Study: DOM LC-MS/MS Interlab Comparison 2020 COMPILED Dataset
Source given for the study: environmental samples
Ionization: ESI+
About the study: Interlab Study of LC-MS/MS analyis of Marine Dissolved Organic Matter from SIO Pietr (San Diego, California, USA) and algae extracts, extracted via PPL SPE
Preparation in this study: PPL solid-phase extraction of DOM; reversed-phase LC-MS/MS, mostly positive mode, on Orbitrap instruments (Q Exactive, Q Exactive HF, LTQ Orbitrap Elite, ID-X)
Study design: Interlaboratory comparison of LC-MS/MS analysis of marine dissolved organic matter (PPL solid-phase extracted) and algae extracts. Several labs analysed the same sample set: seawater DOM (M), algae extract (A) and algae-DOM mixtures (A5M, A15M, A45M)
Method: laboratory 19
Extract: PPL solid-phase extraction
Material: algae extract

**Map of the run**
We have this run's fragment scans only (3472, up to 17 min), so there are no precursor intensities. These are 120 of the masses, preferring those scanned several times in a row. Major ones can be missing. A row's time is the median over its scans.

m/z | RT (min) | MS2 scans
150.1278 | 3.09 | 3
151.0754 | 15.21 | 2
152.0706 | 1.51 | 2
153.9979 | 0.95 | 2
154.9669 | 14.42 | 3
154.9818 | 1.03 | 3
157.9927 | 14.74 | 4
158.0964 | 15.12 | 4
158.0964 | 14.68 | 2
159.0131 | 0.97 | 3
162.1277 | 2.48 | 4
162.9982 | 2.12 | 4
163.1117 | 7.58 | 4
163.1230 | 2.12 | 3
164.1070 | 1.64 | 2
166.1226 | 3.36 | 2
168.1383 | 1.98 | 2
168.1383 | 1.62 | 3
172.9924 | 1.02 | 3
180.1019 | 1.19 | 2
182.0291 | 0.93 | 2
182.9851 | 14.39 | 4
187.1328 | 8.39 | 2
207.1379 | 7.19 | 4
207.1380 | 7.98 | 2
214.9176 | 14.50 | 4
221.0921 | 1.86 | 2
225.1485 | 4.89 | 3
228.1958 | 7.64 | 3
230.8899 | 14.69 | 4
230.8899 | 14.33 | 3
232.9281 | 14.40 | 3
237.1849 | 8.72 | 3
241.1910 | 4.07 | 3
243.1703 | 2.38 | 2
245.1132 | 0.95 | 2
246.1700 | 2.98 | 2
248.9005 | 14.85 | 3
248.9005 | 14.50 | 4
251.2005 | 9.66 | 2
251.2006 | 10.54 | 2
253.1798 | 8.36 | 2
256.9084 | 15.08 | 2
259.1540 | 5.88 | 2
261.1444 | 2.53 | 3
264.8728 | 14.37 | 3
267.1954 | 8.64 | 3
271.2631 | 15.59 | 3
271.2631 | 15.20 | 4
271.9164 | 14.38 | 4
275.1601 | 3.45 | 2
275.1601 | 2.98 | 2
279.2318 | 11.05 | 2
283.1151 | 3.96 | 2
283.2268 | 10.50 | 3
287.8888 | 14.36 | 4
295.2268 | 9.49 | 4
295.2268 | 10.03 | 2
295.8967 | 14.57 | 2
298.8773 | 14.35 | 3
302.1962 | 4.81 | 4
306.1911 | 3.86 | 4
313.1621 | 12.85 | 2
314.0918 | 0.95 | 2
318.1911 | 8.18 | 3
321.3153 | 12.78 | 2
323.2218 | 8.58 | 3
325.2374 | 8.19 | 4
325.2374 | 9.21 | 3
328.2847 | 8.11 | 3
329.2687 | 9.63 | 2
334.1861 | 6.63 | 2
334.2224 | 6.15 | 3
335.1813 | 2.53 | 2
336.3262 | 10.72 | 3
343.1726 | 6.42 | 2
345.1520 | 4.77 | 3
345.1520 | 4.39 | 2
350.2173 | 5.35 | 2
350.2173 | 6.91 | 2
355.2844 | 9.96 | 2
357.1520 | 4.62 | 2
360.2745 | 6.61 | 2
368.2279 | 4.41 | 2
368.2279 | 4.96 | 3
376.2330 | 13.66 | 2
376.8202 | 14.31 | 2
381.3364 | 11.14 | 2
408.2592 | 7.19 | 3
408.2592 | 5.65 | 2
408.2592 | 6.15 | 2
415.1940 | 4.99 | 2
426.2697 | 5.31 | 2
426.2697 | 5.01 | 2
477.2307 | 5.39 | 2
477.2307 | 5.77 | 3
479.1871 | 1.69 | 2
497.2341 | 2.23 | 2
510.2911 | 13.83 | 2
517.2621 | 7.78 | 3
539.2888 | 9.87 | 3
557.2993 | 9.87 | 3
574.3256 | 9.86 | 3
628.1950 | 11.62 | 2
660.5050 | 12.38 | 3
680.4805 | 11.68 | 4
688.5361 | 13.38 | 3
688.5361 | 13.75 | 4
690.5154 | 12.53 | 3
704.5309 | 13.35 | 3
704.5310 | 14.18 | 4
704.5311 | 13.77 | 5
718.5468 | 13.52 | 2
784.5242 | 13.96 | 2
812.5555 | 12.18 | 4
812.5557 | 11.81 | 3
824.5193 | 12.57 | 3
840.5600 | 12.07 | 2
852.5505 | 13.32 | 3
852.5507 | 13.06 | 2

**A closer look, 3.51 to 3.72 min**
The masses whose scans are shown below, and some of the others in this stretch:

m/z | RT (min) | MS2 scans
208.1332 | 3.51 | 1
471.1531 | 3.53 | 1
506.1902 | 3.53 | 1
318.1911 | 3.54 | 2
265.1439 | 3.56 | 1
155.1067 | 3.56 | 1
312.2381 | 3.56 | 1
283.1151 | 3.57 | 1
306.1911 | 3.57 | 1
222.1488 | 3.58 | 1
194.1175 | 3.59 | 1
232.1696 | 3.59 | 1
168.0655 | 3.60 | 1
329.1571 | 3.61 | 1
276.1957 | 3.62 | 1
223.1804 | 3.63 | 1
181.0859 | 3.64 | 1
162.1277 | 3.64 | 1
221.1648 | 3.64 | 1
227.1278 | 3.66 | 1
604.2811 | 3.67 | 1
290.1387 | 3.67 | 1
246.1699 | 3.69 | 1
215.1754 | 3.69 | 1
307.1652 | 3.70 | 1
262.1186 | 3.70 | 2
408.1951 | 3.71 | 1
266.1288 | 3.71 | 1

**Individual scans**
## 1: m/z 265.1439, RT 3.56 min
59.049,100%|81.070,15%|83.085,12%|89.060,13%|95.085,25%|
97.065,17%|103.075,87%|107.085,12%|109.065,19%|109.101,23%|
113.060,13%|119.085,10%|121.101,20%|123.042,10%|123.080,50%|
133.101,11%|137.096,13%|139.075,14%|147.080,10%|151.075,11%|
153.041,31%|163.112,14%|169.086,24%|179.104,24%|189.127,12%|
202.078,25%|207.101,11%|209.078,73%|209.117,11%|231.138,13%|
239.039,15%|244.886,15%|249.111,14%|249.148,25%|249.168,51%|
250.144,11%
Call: Ion formula probably C15H21O4+.
Fragment ions:
59.049 = C3H7O+
81.070 = C6H9+
83.085 = C6H11+
95.085 = C7H11+
97.065 = C6H9O+
103.075 = C5H11O2+
107.085 = C8H11+
109.065 = C7H9O+
109.101 = C8H13+
113.060 = C6H9O2+
119.085 = C9H11+
133.101 = C10H13+
139.075 = C8H11O2+
147.080 = C10H11O+
151.075 = C9H11O2+
163.112 = C11H15O+
169.086 = C9H13O3+ loss of C6H8O
189.127 = C13H17O+ loss of C2H4O3
207.101 = C12H15O3+ loss of C3H6O
209.117 = C12H17O3+ loss of C3H4O
249.111 = C14H17O4+ loss of CH4

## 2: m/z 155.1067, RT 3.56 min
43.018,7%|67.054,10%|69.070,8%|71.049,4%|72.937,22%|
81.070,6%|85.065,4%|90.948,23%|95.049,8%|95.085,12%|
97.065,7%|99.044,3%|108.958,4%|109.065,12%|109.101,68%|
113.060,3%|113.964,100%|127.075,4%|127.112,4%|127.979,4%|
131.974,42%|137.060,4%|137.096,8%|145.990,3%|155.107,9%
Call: Likely formula C9H14O2 ([M+H]+, ion C9H15O2+). Some main peaks are unassigned, so the spectrum may be mixed.

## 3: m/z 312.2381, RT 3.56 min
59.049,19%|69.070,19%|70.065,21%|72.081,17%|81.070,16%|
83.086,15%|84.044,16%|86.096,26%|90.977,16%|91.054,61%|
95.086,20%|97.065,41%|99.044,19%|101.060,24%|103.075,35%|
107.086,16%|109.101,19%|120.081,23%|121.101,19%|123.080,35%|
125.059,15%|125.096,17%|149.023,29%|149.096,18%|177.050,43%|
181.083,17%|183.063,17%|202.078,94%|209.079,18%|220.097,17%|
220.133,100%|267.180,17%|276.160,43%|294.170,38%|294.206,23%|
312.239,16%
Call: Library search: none. Formula: undetermined. Losses from the precursor: C2H7N to 267.180. Fragments with one fitting formula: 109.101 C8H13+, 107.086 C8H11+, 103.075 C5H11O2+, 101.060 C5H9O2+, 99.044 C5H7O2+, 97.065 C6H9O+, 95.086 C7H11+, 91.054 C7H7+, 86.096 C5H12N+, 84.044 C4H6NO+, 83.086 C6H11+, 81.070 C6H9+, 72.081 C4H10N+, 70.065 C4H8N+, 69.070 C5H9+, 59.049 C3H7O+.

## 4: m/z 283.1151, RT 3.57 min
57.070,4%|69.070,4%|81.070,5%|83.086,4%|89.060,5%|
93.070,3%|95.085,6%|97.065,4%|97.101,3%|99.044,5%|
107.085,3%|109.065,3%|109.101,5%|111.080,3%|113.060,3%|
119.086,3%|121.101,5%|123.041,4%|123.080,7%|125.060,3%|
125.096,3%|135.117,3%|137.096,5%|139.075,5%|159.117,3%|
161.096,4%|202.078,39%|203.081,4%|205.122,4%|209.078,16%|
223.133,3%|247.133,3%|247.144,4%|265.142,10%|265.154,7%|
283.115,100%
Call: Ion formula probably C12H20NaO6+.
Fragment ions:
57.070 = C4H9+
69.070 = C5H9+
81.070 = C6H9+
83.086 = C6H11+
89.060 = C4H9O2+
93.070 = C7H9+
95.085 = C7H11+
97.065 = C6H9O+
97.101 = C7H13+
99.044 = C5H7O2+
107.085 = C8H11+
109.065 = C7H9O+
109.101 = C8H13+
111.080 = C7H11O+
113.060 = C6H9O2+
119.086 = C9H11+
123.041 = C5H8NaO2+
125.060 = C7H9O2+
135.117 = C10H15+
139.075 = C8H11O2+
161.096 = C11H13O+
209.078 = C9H14NaO4+ loss of C3H6O2
283.115 = precursor

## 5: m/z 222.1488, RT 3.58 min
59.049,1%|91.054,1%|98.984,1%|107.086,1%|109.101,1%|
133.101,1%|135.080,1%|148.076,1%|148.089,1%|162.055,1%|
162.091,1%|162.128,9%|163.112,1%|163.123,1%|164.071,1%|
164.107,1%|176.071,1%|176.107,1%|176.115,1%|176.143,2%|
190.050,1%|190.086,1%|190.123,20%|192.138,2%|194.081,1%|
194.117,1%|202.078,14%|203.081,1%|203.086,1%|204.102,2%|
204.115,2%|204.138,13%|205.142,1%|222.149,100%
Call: Ion formula probably C13H20NO2+.
Fragment ions:
91.054 = C7H7+
107.086 = C8H11+
109.101 = C8H13+
133.101 = C10H13+ loss of C3H7NO2
135.080 = C9H11O+ loss of C4H9NO
162.091 = C10H12NO+ loss of C3H8O
162.128 = C11H16N+ loss of C2H4O2
163.112 = C11H15O+ loss of C2H5NO
164.107 = C10H14NO+ loss of C3H6O
176.107 = C11H14NO+ loss of C2H6O
176.143 = C12H18N+ loss of CH2O2
190.123 = C12H16NO+ loss of CH4O
192.138 = C12H18NO+ loss of CH2O
204.115 = C13H16O2+•
204.138 = C13H18NO+ loss of H2O
222.149 = precursor

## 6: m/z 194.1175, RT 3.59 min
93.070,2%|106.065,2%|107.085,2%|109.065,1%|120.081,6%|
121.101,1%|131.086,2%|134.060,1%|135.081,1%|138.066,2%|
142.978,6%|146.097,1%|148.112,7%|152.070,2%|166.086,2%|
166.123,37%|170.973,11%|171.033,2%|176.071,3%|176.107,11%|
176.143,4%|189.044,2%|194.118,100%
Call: Likely formula C11H15NO2 ([M+H]+, ion C11H16NO2+).
Fragment ions:
93.070 = C7H9+
106.065 = C7H8N+ loss of C4H8O2
107.085 = C8H11+ loss of C3H5NO2
120.081 = C8H10N+ loss of C3H6O2
131.086 = C10H11+ loss of CH5NO2
148.112 = C10H14N+ loss of CH2O2
152.070 = C8H10NO2+ loss of C3H6
166.086 = C9H12NO2+ loss of C2H4
166.123 = C10H16NO+ loss of CO
176.107 = C11H14NO+ loss of H2O
194.118 = precursor

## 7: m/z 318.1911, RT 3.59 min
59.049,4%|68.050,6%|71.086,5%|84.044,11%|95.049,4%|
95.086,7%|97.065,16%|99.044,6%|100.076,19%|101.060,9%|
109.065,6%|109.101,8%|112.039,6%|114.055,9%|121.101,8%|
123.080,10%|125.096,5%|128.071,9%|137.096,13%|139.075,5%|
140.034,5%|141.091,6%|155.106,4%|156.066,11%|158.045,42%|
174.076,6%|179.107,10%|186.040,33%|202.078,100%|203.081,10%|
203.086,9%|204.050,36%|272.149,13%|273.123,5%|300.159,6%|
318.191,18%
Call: Ion formula probably C15H28NO6+. This spectrum alone may not be enough to confirm it.
Fragment ions:
59.049 = C3H7O+
71.086 = C5H11+
95.049 = C6H7O+
95.086 = C7H11+
97.065 = C6H9O+
99.044 = C5H7O2+
101.060 = C5H9O2+
109.065 = C7H9O+
109.101 = C8H13+
139.075 = C8H11O2+
141.091 = C8H13O2+
155.106 = C9H15O2+
156.066 = C7H10NO3+
158.045 = C6H8NO4+
174.076 = C7H12NO4+
204.050 = C7H10NO6+
272.149 = C13H22NO5+ loss of C2H6O
318.191 = precursor

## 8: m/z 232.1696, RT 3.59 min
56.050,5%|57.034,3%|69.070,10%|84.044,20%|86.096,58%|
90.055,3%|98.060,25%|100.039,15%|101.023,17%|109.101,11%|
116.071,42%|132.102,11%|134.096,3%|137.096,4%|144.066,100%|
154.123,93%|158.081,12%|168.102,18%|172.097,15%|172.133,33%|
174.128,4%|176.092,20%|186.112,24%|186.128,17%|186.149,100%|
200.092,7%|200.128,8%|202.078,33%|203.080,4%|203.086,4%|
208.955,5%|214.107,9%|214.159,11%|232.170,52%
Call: The ion is C15H22NO+. A better scan would help confirm this. Some main peaks are unassigned, so the spectrum may be mixed.

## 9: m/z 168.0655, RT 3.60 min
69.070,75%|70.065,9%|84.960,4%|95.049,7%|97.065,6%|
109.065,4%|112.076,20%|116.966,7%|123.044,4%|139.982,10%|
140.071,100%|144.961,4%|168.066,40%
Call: The ion is C8H10NO3+.
Fragment ions:
69.070 = C5H9+ loss of C3HNO3
70.065 = C4H8N+ loss of C4H2O3
95.049 = C6H7O+ loss of C2H3NO2
97.065 = C6H9O+ loss of C2HNO2
112.076 = C6H10NO+ loss of C2O2
123.044 = C7H7O2+ loss of CH3NO
140.071 = C7H10NO2+ loss of CO
168.066 = precursor

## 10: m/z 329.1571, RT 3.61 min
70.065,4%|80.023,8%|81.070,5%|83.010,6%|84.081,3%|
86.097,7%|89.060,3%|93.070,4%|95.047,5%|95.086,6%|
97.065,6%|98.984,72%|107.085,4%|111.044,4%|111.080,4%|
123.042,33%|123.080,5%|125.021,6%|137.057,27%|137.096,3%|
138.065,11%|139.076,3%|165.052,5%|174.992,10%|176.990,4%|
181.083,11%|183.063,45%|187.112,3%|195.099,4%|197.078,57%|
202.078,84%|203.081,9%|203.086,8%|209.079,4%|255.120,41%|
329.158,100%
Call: Ion formula probably C14H26NaO7+.
Fragment ions:
81.070 = C6H9+
83.010 = C2H4NaO2+
93.070 = C7H9+
95.047 = C4H8NaO+
95.086 = C7H11+
97.065 = C6H9O+
107.085 = C8H11+
111.044 = C6H7O2+
111.080 = C7H11O+
123.042 = C5H8NaO2+
125.021 = C4H6NaO3+
137.057 = C6H10NaO2+
165.052 = C7H10NaO3+
181.083 = C8H14NaO3+
183.063 = C7H12NaO4+
187.112 = C13H15O+
195.099 = C9H16NaO3+
197.078 = C8H14NaO4+
209.079 = C9H14NaO4+
255.120 = C11H20NaO5+ loss of C3H6O2
329.158 = precursor

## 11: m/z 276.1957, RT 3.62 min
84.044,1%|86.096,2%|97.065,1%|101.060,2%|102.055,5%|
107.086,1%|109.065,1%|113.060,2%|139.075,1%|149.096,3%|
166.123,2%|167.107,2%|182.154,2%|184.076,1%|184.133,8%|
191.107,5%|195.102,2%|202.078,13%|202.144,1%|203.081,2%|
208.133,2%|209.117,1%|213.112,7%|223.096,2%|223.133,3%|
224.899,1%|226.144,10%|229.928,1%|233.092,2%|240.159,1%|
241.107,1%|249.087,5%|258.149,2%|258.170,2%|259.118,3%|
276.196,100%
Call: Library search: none. Formula: undetermined. Losses from the precursor: C5H8 to 208.133. Fragments with one fitting formula: 167.107 C10H15O2+, 166.123 C10H16NO+, 149.096 C10H13O+, 139.075 C8H11O2+, 113.060 C6H9O2+, 109.065 C7H9O+, 107.086 C8H11+, 102.055 C4H8NO2+, 101.060 C5H9O2+, 97.065 C6H9O+, 86.096 C5H12N+, 84.044 C4H6NO+.

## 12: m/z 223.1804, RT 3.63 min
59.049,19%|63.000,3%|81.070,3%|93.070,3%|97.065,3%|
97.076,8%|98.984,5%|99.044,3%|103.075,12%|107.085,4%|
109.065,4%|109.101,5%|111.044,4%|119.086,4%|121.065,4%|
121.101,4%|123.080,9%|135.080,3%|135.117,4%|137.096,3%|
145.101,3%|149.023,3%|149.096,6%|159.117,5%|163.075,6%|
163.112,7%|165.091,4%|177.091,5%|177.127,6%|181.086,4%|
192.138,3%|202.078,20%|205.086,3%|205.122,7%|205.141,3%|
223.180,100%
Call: Likely formula C13H22N2O ([M+H]+, ion C13H23N2O+). A better scan would help confirm this.
Candidates for C13H22N2O [M+H]+, with the chance of each:
CNCCCNC(=O)C1C2C3CCC(C3)C12 (0.14)
something else (0.86)
Fragment ions:
59.049 = C3H7O+
81.070 = C6H9+
93.070 = C7H9+
97.065 = C6H9O+
97.076 = C5H9N2+
107.085 = C8H11+
109.065 = C7H9O+
109.101 = C8H13+
119.086 = C9H11+
121.065 = C8H9O+
135.080 = C9H11O+ loss of C4H12N2
135.117 = C10H15+ loss of C3H8N2O
145.101 = C11H13+
149.096 = C10H13O+ loss of C3H10N2
159.117 = C12H15+
163.112 = C11H15O+ loss of C2H8N2
177.127 = C12H17O+ loss of CH6N2
192.138 = C12H18NO+ loss of CH5N
223.180 = precursor

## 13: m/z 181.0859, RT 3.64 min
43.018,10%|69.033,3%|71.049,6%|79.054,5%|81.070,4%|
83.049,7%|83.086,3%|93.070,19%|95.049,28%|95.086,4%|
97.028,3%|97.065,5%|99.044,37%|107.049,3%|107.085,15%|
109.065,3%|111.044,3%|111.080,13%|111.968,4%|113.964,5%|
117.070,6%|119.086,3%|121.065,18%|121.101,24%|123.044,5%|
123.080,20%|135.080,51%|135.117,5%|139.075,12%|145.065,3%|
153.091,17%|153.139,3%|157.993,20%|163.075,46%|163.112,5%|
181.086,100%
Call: The ion is C10H13O3+.
Fragment ions:
43.018 = C2H3O+
69.033 = C4H5O+
71.049 = C4H7O+
79.054 = C6H7+
81.070 = C6H9+
83.049 = C5H7O+ loss of C5H6O2
83.086 = C6H11+ loss of C4H2O3
93.070 = C7H9+ loss of C3H4O3
95.049 = C6H7O+ loss of C4H6O2
95.086 = C7H11+ loss of C3H2O3
97.028 = C5H5O2+ loss of C5H8O
97.065 = C6H9O+ loss of C4H4O2
99.044 = C5H7O2+ loss of C5H6O
107.049 = C7H7O+ loss of C3H6O2
107.085 = C8H11+ loss of C2H2O3
109.065 = C7H9O+ loss of C3H4O2
111.044 = C6H7O2+ loss of C4H6O
111.080 = C7H11O+ loss of C3H2O2
117.070 = C9H9+ loss of CH2O2 + H2O
119.086 = C9H11+ loss of CH2O3
121.065 = C8H9O+ loss of C2H4O2
123.044 = C7H7O2+ loss of C3H6O
135.080 = C9H11O+ loss of CH2O2
139.075 = C8H11O2+ loss of C2H2O
145.065 = C10H9O+ loss of 2 H2O
153.091 = C9H13O2+ loss of CO
163.075 = C10H11O2+ loss of H2O
181.086 = precursor

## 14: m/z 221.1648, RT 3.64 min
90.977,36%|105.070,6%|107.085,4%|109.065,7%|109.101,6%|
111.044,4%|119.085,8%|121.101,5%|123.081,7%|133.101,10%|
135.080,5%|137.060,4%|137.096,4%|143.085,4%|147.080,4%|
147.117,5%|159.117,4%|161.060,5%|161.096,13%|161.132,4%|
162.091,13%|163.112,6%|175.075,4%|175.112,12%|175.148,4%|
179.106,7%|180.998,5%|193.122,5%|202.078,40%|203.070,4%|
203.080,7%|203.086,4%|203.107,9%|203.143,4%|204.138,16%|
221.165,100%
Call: Ion formula probably C13H21N2O+. Another ion of the same compound would help confirm this.
Fragment ions:
105.070 = C8H9+
107.085 = C8H11+
109.065 = C7H9O+
109.101 = C8H13+
119.085 = C9H11+
133.101 = C10H13+ loss of C3H8N2O
135.080 = C9H11O+ loss of C4H10N2
143.085 = C11H11+
147.080 = C10H11O+ loss of C3H10N2
147.117 = C11H15+ loss of C2H6N2O
159.117 = C12H15+ loss of CH6N2O
161.096 = C11H13O+ loss of C2H8N2
161.132 = C12H17+ loss of CH4N2O
162.091 = C10H12NO+ loss of C3H9N
163.112 = C11H15O+ loss of C2H6N2
175.112 = C12H15O+ loss of CH6N2
204.138 = C13H18NO+ loss of NH3
221.165 = precursor

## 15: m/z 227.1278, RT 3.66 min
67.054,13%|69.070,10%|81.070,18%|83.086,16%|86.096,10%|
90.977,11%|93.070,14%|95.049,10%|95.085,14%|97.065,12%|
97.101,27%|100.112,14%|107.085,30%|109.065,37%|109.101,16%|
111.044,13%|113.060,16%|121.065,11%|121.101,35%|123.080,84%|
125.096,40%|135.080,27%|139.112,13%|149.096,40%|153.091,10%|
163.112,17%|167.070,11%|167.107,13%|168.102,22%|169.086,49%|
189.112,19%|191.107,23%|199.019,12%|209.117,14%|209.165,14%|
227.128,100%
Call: The ion is best explained as C12H19O4+.
Fragment ions:
67.054 = C5H7+
69.070 = C5H9+
81.070 = C6H9+
83.086 = C6H11+
93.070 = C7H9+
95.049 = C6H7O+
95.085 = C7H11+
97.065 = C6H9O+
97.101 = C7H13+
107.085 = C8H11+
109.065 = C7H9O+
109.101 = C8H13+
111.044 = C6H7O2+
113.060 = C6H9O2+
121.065 = C8H9O+
135.080 = C9H11O+ loss of C3H8O3
139.112 = C9H15O+ loss of C3H4O3
149.096 = C10H13O+ loss of C2H6O3
153.091 = C9H13O2+ loss of C3H6O2
163.112 = C11H15O+ loss of CH2O2 + H2O
167.070 = C9H11O3+ loss of C3H8O
167.107 = C10H15O2+ loss of C2H4O2
169.086 = C9H13O3+ loss of C3H6O
189.112 = C9H17O4+ loss of C3H2
191.107 = C12H15O2+ loss of 2 H2O
209.117 = C12H17O3+ loss of H2O
227.128 = precursor

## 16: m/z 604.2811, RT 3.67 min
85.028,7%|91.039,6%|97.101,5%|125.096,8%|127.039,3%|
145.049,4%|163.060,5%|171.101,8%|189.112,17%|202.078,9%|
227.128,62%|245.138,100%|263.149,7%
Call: Likely formula C24H42O16 ([M+NH4]+, ion C24H46NO16+).
Fragment ions:
85.028 = C4H5O2+
91.039 = C3H7O3+
97.101 = C7H13+
145.049 = C6H9O4+
163.060 = C6H11O5+
171.101 = C9H15O3+
189.112 = C9H17O4+
227.128 = C12H19O4+
245.138 = C12H21O5+
263.149 = C12H23O6+

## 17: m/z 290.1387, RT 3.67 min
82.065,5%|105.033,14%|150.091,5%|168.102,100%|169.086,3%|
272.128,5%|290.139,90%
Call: Putatively Benzoylecgonine (C16H19NO4, [M+H]+): O=C(OC1CC2CCC(C1C(=O)O)N2C)c1ccccc1. Class: Benzenoids > Benzene and substituted derivatives.
Fragment ions:
82.065 = C5H8N+
105.033 = C7H5O+ benzoyl
150.091 = C9H12NO+
168.102 = C9H14NO2+ (*C1CC2CCC(C1C(=O)O)N2C)
272.128 = C16H18NO3+ loss of H2O
290.139 = precursor

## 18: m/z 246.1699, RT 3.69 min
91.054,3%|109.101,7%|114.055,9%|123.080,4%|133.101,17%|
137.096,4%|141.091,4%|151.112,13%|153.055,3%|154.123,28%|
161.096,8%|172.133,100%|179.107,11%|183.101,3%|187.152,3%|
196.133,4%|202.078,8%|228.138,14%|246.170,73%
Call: The ion is C12H24NO4+.
Fragment ions:
109.101 = C8H13+
114.055 = C5H8NO2+
133.101 = C10H13+
151.112 = C10H15O+
154.123 = C9H16NO+ loss of C3H8O3
161.096 = C11H13O+
172.133 = C9H18NO2+ loss of C3H6O2
179.107 = C11H15O2+
246.170 = precursor

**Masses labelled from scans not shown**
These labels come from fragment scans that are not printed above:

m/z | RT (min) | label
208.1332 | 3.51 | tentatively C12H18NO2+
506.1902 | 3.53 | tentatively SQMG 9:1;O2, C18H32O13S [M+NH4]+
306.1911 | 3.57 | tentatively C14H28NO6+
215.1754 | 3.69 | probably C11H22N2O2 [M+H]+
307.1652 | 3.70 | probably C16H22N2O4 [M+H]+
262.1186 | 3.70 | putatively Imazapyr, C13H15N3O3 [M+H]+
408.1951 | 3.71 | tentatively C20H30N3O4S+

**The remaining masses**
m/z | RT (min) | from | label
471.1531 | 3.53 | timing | probably [M+H-H2O]+ of the molecule that gives 506.1902 (tentatively SQMG 9:1;O2)
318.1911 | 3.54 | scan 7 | tentatively C15H28NO6+
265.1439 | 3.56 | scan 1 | tentatively C15H21O4+
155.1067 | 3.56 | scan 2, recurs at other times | probably C9H14O2 [M+H]+ (the spectrum may be mixed) (perhaps background, or a peak's tail)
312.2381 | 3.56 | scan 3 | unassigned
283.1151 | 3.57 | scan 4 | tentatively C12H20NaO6+
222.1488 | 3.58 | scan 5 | tentatively C13H20NO2+
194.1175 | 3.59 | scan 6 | probably C11H15NO2 [M+H]+
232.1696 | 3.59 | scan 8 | probably C15H22NO+ (the spectrum may be mixed)
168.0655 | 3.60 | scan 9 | C8H10NO3+
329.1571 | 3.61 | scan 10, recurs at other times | tentatively C14H26NaO7+ (perhaps background, or a peak's tail)
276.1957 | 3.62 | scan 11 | unassigned
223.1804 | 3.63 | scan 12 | probably C13H22N2O [M+H]+
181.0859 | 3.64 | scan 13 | C10H13O3+
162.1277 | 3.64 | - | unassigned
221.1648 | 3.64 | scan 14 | tentatively C13H21N2O+
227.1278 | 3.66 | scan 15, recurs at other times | C12H19O4+ (perhaps background, or a peak's tail)
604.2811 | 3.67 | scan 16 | probably C24H42O16 [M+NH4]+
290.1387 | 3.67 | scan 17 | putatively Benzoylecgonine, C16H19NO4 [M+H]+
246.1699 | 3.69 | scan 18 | C12H24NO4+
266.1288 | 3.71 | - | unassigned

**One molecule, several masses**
- At 3.53 min, 2 masses probably come from one molecule, tentatively SQMG 9:1;O2 (C18H32O13S): 506.1902 [M+NH4]+ and 471.1531 [M+H-H2O]+.